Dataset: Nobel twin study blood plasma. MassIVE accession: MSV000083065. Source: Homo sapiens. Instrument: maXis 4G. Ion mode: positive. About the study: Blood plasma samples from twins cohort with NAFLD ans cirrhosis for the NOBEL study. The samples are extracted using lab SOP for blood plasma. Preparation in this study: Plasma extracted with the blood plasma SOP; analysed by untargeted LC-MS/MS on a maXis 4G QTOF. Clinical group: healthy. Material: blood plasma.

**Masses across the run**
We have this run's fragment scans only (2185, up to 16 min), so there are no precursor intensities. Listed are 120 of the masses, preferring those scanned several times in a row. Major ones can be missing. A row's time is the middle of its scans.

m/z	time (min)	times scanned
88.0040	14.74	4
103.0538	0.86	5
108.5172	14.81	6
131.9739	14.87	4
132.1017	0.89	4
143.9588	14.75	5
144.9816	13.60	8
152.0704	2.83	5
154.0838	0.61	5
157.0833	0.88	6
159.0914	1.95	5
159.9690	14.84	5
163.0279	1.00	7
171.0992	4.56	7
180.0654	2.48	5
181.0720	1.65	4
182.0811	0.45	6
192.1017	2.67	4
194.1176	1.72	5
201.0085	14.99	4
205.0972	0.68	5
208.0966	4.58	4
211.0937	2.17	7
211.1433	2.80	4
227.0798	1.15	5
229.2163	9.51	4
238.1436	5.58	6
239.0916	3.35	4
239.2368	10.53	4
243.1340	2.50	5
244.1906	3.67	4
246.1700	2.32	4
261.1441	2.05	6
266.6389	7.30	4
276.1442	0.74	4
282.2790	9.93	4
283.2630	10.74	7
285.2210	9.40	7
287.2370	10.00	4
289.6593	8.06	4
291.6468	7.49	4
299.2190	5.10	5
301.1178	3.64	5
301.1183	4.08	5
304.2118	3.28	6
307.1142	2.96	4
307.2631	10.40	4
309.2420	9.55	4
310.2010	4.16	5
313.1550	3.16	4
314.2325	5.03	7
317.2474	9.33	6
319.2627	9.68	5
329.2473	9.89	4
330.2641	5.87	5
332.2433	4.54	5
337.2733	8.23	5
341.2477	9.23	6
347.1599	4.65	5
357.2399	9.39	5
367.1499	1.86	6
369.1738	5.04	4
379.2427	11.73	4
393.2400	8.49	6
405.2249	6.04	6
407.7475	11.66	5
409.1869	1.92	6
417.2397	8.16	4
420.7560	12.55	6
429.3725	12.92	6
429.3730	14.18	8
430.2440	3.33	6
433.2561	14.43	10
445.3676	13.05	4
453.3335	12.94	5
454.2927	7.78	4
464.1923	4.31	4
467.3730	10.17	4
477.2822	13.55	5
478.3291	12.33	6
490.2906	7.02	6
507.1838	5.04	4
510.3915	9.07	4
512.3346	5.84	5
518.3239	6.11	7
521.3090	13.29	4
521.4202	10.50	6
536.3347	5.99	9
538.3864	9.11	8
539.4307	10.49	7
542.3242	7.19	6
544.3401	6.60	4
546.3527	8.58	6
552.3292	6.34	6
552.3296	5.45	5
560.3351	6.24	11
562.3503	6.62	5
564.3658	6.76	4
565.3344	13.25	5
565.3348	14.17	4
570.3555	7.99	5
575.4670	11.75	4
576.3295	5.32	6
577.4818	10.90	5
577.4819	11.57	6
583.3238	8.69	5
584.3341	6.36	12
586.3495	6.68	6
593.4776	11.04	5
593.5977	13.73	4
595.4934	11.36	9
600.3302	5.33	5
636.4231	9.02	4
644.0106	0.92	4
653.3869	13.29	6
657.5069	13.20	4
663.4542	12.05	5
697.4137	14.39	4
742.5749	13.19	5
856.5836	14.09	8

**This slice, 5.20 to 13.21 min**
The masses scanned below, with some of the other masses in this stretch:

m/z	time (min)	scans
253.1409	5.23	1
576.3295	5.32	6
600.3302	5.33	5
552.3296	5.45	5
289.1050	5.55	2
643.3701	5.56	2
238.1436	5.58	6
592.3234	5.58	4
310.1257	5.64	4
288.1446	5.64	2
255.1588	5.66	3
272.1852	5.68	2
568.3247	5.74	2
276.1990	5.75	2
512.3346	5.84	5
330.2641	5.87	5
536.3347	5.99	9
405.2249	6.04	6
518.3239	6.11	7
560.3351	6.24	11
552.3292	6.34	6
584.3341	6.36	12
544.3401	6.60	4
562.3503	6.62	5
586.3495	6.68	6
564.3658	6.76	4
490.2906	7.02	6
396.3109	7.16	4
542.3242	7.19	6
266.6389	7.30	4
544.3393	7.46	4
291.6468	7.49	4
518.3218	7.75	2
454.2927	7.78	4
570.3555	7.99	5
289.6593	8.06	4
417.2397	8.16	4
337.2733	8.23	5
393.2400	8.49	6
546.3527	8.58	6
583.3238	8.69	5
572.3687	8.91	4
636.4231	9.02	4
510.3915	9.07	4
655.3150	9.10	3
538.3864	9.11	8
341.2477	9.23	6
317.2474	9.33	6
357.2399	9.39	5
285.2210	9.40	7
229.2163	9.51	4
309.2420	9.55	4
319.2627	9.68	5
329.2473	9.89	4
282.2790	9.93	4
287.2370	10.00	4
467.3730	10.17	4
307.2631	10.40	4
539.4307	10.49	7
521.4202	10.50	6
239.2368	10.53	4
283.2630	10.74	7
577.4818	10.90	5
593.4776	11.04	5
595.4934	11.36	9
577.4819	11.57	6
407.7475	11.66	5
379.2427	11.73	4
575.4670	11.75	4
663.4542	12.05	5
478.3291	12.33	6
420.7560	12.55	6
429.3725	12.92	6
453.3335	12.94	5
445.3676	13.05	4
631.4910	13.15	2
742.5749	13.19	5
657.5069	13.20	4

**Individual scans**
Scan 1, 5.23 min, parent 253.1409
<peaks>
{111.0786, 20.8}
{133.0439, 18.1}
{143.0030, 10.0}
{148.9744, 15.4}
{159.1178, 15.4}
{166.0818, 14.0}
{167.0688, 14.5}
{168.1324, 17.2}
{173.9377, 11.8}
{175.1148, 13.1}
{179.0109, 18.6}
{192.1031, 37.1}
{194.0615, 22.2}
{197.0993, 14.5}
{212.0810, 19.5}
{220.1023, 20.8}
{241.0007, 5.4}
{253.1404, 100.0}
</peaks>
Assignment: Best ion formula, uncertain: C12H22NaO4+. Another ion of the same compound would help confirm this. Some main peaks are unassigned, so the spectrum may be mixed.

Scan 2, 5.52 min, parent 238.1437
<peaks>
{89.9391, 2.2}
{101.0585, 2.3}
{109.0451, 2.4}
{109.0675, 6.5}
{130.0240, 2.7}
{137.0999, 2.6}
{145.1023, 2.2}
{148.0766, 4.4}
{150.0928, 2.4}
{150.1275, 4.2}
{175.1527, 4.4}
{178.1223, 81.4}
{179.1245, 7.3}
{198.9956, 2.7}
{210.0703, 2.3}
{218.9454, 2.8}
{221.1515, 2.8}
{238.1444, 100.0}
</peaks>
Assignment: C13H20NO3+; most likely C13H19NO3 as [M+H]+. No structure assigned. This scan alone may not settle the call.
Peaks:
m/z 238.1444 C13H20NO3+ precursor
m/z 178.1223 C11H16NO+
m/z 150.1275 C10H16N+

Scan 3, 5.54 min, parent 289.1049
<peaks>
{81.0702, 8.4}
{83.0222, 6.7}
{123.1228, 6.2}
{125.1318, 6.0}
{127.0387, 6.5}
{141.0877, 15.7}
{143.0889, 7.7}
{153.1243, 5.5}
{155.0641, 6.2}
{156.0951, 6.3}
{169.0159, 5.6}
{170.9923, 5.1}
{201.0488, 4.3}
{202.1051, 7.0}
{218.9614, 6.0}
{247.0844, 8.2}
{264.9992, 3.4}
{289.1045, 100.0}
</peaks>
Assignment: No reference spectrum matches. No confident formula. Fragments with one fitting formula: 127.0387 C6H7O3+.

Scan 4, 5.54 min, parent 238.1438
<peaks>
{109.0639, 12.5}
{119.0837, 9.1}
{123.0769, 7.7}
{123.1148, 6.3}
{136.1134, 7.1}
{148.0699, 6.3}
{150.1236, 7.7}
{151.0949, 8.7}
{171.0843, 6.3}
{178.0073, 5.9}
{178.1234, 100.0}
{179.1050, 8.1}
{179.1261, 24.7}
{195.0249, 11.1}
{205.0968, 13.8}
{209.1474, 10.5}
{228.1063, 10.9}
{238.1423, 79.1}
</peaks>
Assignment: Composition C13H20NO3+; not identified further. This scan alone may not settle the call.

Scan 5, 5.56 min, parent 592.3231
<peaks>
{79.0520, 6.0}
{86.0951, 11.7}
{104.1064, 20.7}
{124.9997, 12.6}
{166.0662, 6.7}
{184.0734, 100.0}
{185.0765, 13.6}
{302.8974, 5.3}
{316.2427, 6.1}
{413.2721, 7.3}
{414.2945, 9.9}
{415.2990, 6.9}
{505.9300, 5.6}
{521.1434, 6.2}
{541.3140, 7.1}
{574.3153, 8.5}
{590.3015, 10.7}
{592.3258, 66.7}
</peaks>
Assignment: Best ion formula, uncertain: C28H51NO10P+.
Possible structures for C28H50NO10P [M+H]+ (probability):
2-(prostaglandin H2)-glycero-3-phosphocholine, CCCCCC(O)C=CC1C2CC(OO2)C1CC=CCCCC(=O)OC(CO)COP(=O)([O-])OCC[N+](C)(C)C 39%
2-(prostaglandin E2)-glycero-3-phosphocholine, CCCCCC(O)C=CC1C(O)CC(=O)C1CC=CCCCC(=O)OC(CO)COP(=O)([O-])OCC[N+](C)(C)C 16%
not listed 45%
Peaks:
m/z 592.3258 C28H51NO10P+ precursor
m/z 124.9997 C2H6O4P+
m/z 104.1064 C5H14NO+

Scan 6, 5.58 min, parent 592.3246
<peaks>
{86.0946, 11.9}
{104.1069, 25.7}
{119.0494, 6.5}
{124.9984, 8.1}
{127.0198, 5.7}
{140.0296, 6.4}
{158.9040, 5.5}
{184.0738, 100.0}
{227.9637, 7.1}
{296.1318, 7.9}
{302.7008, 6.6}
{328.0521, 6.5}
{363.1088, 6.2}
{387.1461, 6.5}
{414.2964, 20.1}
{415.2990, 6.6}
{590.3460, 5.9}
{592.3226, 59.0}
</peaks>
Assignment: Best ion formula, uncertain: C28H51NO10P+.
Possible structures for C28H50NO10P [M+H]+ (probability):
2-(prostaglandin H2)-glycero-3-phosphocholine, CCCCCC(O)C=CC1C2CC(OO2)C1CC=CCCCC(=O)OC(CO)COP(=O)([O-])OCC[N+](C)(C)C 39%
2-(prostaglandin E2)-glycero-3-phosphocholine, CCCCCC(O)C=CC1C(O)CC(=O)C1CC=CCCCC(=O)OC(CO)COP(=O)([O-])OCC[N+](C)(C)C 21%
not listed 40%
Peaks:
m/z 592.3226 C28H51NO10P+ precursor
m/z 414.2964 C19H45NO6P+
m/z 119.0494 C8H7O+
m/z 104.1069 C5H14NO+

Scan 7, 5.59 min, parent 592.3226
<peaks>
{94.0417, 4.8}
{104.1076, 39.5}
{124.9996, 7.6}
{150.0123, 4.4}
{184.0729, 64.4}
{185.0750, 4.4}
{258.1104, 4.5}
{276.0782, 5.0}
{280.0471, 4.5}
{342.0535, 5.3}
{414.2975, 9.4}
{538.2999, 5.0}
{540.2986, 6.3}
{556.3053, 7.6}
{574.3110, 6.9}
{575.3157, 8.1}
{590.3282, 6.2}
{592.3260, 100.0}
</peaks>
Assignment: C28H51NO10P+; most likely C28H50NO10P as [M+H]+. No structure assigned. This scan alone may not settle the call.
Possible structures for C28H50NO10P [M+H]+ (probability):
2-(prostaglandin H2)-glycero-3-phosphocholine, CCCCCC(O)C=CC1C2CC(OO2)C1CC=CCCCC(=O)OC(CO)COP(=O)([O-])OCC[N+](C)(C)C 31%
2-(prostaglandin E2)-glycero-3-phosphocholine, CCCCCC(O)C=CC1C(O)CC(=O)C1CC=CCCCC(=O)OC(CO)COP(=O)([O-])OCC[N+](C)(C)C 28%
not listed 41%
Peaks:
m/z 592.3260 C28H51NO10P+ precursor
m/z 574.3110 C28H49NO9P+
m/z 414.2975 C19H45NO6P+
m/z 276.0782 C14H15NO3P+
m/z 258.1104 C8H21NO6P+
m/z 124.9996 C2H6O4P+
m/z 104.1076 C5H14NO+

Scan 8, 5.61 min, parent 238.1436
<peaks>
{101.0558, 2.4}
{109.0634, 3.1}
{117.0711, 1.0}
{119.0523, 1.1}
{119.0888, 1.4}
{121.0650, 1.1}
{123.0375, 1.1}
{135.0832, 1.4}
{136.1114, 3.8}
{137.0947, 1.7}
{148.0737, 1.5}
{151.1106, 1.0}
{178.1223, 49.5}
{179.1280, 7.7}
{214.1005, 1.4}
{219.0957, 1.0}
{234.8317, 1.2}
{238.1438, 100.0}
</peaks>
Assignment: C13H20NO3+; most likely C13H19NO3 as [M+H]+. No structure assigned. This scan alone may not settle the call.
Peaks:
m/z 238.1438 C13H20NO3+ precursor
m/z 178.1223 C11H16NO+
m/z 136.1114 C9H14N+

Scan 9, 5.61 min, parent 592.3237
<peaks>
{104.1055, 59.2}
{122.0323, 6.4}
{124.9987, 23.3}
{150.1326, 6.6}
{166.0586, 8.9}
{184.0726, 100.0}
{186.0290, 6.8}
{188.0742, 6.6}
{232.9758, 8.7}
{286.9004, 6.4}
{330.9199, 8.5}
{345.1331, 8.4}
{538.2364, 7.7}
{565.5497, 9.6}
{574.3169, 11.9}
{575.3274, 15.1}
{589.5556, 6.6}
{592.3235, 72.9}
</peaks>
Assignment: C28H51NO10P+; most likely C28H50NO10P as [M+H]+. No structure assigned.
Possible structures for C28H50NO10P [M+H]+ (probability):
2-(prostaglandin H2)-glycero-3-phosphocholine, CCCCCC(O)C=CC1C2CC(OO2)C1CC=CCCCC(=O)OC(CO)COP(=O)([O-])OCC[N+](C)(C)C 39%
2-(prostaglandin E2)-glycero-3-phosphocholine, CCCCCC(O)C=CC1C(O)CC(=O)C1CC=CCCCC(=O)OC(CO)COP(=O)([O-])OCC[N+](C)(C)C 32%
not listed 29%
Peaks:
m/z 592.3235 C28H51NO10P+ precursor
m/z 124.9987 C2H6O4P+

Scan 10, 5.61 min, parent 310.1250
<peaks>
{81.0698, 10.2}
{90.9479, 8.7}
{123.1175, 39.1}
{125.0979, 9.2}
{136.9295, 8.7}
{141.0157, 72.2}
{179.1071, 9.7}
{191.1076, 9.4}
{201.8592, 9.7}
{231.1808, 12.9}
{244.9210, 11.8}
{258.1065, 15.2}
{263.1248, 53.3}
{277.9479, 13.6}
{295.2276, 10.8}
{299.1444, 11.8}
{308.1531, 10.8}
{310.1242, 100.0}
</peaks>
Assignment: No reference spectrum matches. No confident formula. Fragments with one fitting formula: 81.0698 C6H9+.

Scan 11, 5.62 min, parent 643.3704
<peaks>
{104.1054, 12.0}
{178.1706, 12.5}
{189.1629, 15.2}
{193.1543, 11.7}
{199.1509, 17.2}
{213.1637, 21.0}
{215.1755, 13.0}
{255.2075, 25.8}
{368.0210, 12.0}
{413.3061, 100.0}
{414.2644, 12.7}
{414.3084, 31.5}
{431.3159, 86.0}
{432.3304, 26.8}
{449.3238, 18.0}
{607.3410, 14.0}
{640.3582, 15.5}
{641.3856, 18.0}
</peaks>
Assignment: Best ion formula, uncertain: C33H55O12+. This scan alone may not settle the call.

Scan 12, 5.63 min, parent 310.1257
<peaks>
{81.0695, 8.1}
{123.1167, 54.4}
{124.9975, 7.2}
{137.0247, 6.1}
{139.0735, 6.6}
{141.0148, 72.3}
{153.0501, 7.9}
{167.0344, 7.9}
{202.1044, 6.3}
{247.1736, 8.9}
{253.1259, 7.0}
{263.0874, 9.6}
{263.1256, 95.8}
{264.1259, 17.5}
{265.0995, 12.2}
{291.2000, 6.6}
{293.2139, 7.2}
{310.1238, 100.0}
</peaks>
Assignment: Best ion formula, uncertain: C13H21NNaO6+.
Peaks:
m/z 310.1238 C13H21NNaO6+ precursor
m/z 263.0874 C12H16NaO5+
m/z 202.1044 C7H17NNaO4+
m/z 167.0344 C8H7O4+
m/z 141.0148 C4H6NaO4+
m/z 139.0735 C6H12NaO2+
m/z 123.1167 C9H15+
m/z 81.0695 C6H9+

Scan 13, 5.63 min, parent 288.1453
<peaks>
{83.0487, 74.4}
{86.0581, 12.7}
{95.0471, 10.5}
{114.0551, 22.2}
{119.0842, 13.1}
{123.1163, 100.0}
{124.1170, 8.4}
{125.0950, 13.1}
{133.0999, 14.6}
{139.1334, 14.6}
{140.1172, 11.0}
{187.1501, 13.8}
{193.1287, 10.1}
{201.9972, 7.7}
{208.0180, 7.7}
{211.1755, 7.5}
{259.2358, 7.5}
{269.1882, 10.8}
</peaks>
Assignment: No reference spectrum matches. No confident formula. Fragments with one fitting formula: 123.1163 C9H15+, 114.0551 C5H8NO2+, 83.0487 C5H7O+.

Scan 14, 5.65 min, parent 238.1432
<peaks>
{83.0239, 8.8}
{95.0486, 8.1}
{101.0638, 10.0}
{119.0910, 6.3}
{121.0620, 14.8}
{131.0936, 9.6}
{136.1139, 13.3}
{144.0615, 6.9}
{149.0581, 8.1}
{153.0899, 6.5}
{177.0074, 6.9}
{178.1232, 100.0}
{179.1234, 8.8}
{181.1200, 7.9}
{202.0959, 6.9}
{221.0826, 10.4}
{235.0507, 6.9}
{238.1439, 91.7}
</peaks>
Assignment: Best ion formula, uncertain: C13H20NO3+.
Peaks:
m/z 238.1439 C13H20NO3+ precursor
m/z 178.1232 C11H16NO+
m/z 153.0899 C9H13O2+
m/z 95.0486 C6H7O+

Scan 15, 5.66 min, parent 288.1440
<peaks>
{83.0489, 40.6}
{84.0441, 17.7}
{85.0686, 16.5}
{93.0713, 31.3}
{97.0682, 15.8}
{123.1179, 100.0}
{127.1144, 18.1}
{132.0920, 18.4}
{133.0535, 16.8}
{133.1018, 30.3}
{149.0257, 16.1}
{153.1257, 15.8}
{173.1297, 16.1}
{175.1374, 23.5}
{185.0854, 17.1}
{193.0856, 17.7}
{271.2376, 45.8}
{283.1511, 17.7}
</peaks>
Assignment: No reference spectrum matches. No confident formula. Fragments with one fitting formula: 84.0441 C4H6NO+, 83.0489 C5H7O+. Often a marker: 84.0441 (glutamate or glutamine fragment); isomers are possible.

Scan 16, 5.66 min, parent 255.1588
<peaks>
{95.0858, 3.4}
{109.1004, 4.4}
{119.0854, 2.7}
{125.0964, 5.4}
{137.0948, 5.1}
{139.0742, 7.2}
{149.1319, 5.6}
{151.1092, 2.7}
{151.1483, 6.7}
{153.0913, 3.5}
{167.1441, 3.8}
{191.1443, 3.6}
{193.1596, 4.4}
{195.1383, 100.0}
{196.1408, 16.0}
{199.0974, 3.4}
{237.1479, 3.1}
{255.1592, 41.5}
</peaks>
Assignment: C14H23O4+; most likely C14H22O4 as [M+H]+. No structure assigned.
Peaks:
m/z 255.1592 C14H23O4+ precursor
m/z 195.1383 C12H19O2+
m/z 151.1483 C11H19+
m/z 149.1319 C11H17+
m/z 139.0742 C8H11O2+
m/z 137.0948 C9H13O+
m/z 125.0964 C8H13O+
m/z 109.1004 C8H13+

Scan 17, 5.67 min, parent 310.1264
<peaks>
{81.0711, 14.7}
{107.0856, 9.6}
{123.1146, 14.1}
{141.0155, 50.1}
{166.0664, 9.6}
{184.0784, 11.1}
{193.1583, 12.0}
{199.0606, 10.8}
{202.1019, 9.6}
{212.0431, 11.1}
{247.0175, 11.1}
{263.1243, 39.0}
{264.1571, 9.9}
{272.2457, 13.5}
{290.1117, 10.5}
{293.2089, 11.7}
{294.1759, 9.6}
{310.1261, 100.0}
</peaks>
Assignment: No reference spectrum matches. No confident formula. Fragments with one fitting formula: 107.0856 C8H11+.

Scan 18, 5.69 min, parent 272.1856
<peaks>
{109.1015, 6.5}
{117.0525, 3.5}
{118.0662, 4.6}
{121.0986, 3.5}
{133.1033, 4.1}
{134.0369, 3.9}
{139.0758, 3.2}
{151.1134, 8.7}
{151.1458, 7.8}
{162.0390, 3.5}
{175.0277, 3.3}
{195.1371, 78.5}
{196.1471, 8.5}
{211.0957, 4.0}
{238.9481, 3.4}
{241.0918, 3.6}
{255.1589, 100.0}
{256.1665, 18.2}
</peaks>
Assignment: Comes out with scan 16, and together they fit one molecule, C14H22O4, as [M+H]+ there and [M+NH4]+ here. That would make the ion C14H26NO4+.
Peaks:
m/z 255.1589 C14H23O4+
m/z 195.1371 C12H19O2+
m/z 109.1015 C8H13+

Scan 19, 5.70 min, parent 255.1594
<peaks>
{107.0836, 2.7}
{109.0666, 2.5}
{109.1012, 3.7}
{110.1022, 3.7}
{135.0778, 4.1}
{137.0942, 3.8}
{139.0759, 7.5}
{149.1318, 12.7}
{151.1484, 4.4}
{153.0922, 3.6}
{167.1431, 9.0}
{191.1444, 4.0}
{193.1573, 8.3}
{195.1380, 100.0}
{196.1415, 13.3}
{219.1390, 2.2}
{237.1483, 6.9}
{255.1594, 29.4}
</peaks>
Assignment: C14H23O4+; most likely C14H22O4 as [M+H]+. No structure assigned.
Peaks:
m/z 255.1594 C14H23O4+ precursor
m/z 237.1483 C14H21O3+
m/z 195.1380 C12H19O2+
m/z 193.1573 C13H21O+
m/z 167.1431 C11H19O+
m/z 151.1484 C11H19+
m/z 149.1318 C11H17+
m/z 139.0759 C8H11O2+

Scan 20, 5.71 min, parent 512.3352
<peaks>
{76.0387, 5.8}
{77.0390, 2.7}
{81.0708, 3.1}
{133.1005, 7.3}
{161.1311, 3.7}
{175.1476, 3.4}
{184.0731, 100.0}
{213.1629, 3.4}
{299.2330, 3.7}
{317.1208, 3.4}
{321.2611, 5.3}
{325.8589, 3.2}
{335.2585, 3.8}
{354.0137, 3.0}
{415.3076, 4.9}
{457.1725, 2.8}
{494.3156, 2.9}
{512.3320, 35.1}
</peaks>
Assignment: C24H51NO8P+; most likely C24H50NO8P as [M+H]+. No structure assigned. This scan alone may not settle the call.
Peaks:
m/z 512.3320 C24H51NO8P+ precursor
m/z 133.1005 C10H13+
m/z 76.0387 C2H6NO2+

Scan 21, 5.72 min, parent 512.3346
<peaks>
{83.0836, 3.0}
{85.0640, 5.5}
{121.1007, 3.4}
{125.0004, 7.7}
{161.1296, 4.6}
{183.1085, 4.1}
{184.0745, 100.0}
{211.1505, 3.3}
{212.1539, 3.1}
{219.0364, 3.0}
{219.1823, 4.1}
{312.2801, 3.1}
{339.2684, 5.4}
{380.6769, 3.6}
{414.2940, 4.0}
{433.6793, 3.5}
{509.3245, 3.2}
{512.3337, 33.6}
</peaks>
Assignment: C24H51NO8P+; most likely C24H50NO8P as [M+H]+. No structure assigned.
Peaks:
m/z 512.3337 C24H51NO8P+ precursor
m/z 125.0004 C2H6O4P+
m/z 85.0640 C5H9O+

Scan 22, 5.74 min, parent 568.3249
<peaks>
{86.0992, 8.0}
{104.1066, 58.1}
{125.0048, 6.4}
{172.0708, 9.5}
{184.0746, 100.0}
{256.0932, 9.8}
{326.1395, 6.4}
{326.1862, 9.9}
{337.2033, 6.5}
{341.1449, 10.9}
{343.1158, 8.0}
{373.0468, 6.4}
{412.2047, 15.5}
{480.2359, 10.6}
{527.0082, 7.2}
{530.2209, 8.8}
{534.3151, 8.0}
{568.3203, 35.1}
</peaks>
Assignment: Tentatively the lipid PC 18:1;O2 (C26H50NO10P, [M+H]+). This scan alone may not settle the call.
Peaks:
m/z 568.3203 C26H51NO10P+ precursor
m/z 480.2359 C21H39NO9P+
m/z 256.0932 C8H19NO6P+
m/z 104.1066 C5H14NO+

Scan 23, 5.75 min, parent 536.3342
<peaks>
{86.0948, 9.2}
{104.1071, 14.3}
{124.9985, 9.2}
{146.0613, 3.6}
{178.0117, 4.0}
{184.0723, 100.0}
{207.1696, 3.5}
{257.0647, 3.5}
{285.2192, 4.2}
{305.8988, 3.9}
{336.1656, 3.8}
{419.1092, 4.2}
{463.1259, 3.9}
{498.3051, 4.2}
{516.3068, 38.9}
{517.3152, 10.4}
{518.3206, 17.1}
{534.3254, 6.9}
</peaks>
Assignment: C26H51NO8P+; most likely C26H50NO8P as [M+H]+. No structure assigned.
Peaks:
m/z 517.3152 C26H48NO7P+•
m/z 124.9985 C2H6O4P+
m/z 104.1071 C5H14NO+

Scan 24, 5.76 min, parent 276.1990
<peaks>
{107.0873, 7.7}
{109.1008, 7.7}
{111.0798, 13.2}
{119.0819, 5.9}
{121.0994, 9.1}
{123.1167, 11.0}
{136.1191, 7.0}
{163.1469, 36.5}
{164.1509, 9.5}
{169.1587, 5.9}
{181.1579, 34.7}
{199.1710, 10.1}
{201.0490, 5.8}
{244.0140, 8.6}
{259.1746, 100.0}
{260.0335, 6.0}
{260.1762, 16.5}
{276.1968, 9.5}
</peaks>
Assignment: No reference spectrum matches. No confident formula. Fragments with one fitting formula: 169.1587 C11H21O+.

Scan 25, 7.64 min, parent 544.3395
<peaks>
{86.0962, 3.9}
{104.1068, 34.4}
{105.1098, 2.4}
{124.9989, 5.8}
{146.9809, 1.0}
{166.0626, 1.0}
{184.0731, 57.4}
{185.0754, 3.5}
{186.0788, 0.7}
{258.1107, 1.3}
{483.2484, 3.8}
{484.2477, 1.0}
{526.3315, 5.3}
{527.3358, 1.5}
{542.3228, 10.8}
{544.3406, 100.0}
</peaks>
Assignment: LPC 20:4, C28H50NO7P, [M+H]+; lysophosphatidylcholine by its class-specific fragments.
Peaks:
m/z 544.3406 C28H51NO7P+ precursor
m/z 124.9989 C2H6O4P+
m/z 104.1068 C5H14NO+
m/z 86.0962 C5H12N+

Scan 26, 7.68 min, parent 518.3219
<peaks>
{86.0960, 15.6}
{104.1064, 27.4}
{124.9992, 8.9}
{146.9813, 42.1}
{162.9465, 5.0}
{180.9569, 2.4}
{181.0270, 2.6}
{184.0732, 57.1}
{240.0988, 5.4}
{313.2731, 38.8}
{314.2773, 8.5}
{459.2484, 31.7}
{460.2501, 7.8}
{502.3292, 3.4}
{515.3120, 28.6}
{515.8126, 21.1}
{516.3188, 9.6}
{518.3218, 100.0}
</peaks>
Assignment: Composition C24H50NNaO7P+; not identified further.
Peaks:
m/z 459.2484 C21H41NaO7P+
m/z 313.2731 C19H37O3+
m/z 146.9813 C2H5NaO4P+
m/z 104.1064 C5H14NO+
m/z 86.0960 C5H12N+

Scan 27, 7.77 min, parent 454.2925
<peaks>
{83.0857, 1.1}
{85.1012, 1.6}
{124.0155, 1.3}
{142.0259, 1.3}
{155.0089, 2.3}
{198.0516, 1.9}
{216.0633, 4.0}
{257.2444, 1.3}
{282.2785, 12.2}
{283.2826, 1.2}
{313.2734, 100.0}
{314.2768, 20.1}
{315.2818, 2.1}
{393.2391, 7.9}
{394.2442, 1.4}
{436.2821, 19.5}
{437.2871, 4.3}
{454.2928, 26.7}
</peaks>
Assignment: lysophosphatidylethanolamine; LPE 16:0; C21H44NO7P; [M+H]+.
Peaks:
m/z 454.2928 C21H45NO7P+ precursor
m/z 436.2821 C21H43NO6P+
m/z 393.2391 C19H38O6P+
m/z 313.2734 C19H37O3+
m/z 282.2785 C18H36NO+
m/z 216.0633 C5H15NO6P+

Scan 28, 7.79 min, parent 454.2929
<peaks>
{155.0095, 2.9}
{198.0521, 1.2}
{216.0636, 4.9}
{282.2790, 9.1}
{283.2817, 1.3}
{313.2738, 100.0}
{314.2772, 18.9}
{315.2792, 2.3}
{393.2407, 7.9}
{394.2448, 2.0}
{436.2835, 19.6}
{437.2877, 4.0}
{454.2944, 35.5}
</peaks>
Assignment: Fragments are those of a lysophosphatidylethanolamine. Mass fits LPE 16:0, C21H44NO7P, as [M+H]+.
Peaks:
m/z 454.2944 C21H45NO7P+ precursor
m/z 313.2738 C19H37O3+
m/z 282.2790 C18H36NO+
m/z 216.0636 C5H15NO6P+

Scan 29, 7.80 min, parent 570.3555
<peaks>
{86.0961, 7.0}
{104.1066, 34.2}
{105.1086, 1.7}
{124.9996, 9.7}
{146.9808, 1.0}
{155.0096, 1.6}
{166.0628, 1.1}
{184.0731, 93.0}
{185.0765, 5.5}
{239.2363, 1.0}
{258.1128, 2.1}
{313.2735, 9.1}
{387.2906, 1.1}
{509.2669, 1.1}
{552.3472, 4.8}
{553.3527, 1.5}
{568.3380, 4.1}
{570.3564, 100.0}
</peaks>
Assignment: Level 3: LPC 22:5 | C30H52NO7P | [M+H]+.
Peaks:
m/z 570.3564 C30H53NO7P+ precursor
m/z 313.2735 C19H37O3+
m/z 124.9996 C2H6O4P+
m/z 104.1066 C5H14NO+
m/z 86.0961 C5H12N+

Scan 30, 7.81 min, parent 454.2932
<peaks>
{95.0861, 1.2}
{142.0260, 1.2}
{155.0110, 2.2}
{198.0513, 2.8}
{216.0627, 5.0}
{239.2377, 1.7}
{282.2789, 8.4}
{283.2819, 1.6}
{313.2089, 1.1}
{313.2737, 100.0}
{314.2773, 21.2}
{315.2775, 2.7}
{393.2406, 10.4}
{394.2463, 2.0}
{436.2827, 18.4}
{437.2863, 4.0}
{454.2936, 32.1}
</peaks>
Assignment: [M+H]+ of LPE 16:0, C21H44NO7P (rule-based lipid annotation).
Peaks:
m/z 454.2936 C21H45NO7P+ precursor
m/z 313.2737 C19H37O3+
m/z 282.2789 C18H36NO+
m/z 216.0627 C5H15NO6P+

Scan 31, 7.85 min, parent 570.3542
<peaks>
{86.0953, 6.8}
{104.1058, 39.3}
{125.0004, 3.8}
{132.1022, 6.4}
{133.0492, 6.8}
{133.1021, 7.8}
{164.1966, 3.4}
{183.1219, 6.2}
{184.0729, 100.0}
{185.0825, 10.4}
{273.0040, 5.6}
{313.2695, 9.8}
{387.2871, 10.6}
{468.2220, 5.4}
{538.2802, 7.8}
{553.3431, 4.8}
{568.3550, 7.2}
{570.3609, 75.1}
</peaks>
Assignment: Fragments are those of a lysophosphatidylcholine. Mass fits LPC 22:5, C30H52NO7P, as [M+H]+. Double-bond position and branching are not determined.
Peaks:
m/z 387.2871 C25H39O3+
m/z 185.0825 C12H11NO+•
m/z 133.0492 C5H9O4+
m/z 132.1022 C6H14NO2+
m/z 104.1058 C5H14NO+
m/z 86.0953 C5H12N+

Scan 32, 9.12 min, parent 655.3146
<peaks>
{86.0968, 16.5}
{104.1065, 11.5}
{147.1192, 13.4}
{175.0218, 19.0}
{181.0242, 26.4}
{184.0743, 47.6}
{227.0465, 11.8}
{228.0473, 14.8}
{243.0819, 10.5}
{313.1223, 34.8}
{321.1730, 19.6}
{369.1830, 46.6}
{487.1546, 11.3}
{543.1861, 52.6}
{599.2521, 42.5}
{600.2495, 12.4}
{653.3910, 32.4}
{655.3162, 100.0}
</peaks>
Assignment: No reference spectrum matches. No confident formula. Precursor loses C4H8 to 599.2521. Fragments with one fitting formula: 104.1065 C5H14NO+. Often a marker: 104.1065 (choline); isomers are possible.

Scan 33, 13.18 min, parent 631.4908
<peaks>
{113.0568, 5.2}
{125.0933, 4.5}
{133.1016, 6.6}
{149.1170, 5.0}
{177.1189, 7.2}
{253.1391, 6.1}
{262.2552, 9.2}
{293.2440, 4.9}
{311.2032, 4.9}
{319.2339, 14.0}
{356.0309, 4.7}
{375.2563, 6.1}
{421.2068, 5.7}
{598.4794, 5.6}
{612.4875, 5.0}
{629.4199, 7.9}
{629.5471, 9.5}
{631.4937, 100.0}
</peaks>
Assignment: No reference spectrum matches. No confident formula. Fragments with one fitting formula: 149.1170 C7H17O3+.

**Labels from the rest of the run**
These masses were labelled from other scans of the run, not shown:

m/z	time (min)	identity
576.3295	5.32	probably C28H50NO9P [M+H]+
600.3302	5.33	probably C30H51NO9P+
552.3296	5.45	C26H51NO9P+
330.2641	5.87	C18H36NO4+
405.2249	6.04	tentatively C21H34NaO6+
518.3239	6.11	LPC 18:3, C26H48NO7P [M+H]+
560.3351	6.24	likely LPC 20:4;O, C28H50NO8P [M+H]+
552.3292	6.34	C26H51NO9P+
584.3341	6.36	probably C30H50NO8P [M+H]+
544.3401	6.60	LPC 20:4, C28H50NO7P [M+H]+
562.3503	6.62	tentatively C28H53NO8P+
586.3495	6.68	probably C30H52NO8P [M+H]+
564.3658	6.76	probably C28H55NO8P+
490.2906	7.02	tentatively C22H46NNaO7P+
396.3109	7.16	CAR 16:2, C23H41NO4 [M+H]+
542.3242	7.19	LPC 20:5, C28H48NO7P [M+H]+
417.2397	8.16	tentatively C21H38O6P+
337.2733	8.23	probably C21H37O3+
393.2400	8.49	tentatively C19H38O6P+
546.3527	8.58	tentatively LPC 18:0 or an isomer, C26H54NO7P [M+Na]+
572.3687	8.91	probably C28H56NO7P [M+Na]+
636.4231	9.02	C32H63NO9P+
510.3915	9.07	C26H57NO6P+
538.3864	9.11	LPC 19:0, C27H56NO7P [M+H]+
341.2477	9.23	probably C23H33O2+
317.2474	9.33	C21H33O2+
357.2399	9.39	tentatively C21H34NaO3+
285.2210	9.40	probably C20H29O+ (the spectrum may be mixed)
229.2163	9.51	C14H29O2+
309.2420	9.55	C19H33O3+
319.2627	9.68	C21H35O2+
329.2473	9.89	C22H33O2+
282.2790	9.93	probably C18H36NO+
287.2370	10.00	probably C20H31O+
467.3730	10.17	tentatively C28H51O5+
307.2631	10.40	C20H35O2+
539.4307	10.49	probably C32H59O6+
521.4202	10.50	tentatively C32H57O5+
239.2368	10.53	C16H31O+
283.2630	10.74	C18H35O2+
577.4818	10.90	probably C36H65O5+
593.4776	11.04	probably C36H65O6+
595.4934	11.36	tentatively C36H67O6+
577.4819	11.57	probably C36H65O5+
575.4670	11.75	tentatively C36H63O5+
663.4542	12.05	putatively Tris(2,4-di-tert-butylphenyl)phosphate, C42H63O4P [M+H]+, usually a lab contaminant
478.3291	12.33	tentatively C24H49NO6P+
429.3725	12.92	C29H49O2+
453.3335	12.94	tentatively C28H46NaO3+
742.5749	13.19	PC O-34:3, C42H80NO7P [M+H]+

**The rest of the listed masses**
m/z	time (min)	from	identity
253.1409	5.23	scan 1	tentatively C12H22NaO4+ (the spectrum may be mixed)
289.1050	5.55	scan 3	unlabelled
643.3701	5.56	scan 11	tentatively C33H55O12+
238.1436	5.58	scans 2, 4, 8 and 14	probably C13H19NO3 [M+H]+
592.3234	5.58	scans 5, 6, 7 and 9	probably C28H50NO10P [M+H]+
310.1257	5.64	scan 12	tentatively C13H21NNaO6+
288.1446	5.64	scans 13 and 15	unlabelled
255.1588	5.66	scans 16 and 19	probably C14H22O4 [M+H]+
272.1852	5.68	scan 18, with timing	probably [M+NH4]+ of the molecule that gives 255.1588 (C14H22O4)
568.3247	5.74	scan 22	tentatively PC 18:1;O2, C26H50NO10P [M+H]+
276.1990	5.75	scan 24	unlabelled
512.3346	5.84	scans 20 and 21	probably C24H50NO8P [M+H]+
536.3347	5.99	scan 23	probably C26H50NO8P [M+H]+
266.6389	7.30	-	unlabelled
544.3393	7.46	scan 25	LPC 20:4, C28H50NO7P [M+H]+
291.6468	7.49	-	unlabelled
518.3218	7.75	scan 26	C24H50NNaO7P+
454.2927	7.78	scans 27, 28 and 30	LPE 16:0, C21H44NO7P [M+H]+
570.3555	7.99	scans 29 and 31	LPC 22:5, C30H52NO7P [M+H]+
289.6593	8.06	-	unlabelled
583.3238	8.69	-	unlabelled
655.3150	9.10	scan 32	unlabelled
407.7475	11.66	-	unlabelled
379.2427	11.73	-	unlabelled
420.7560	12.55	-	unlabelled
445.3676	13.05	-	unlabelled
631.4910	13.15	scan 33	unlabelled
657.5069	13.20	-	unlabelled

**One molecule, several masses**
- At 5.66 min, 2 masses probably come from one molecule, C14H22O4: 255.1588 [M+H]+ and 272.1852 [M+NH4]+.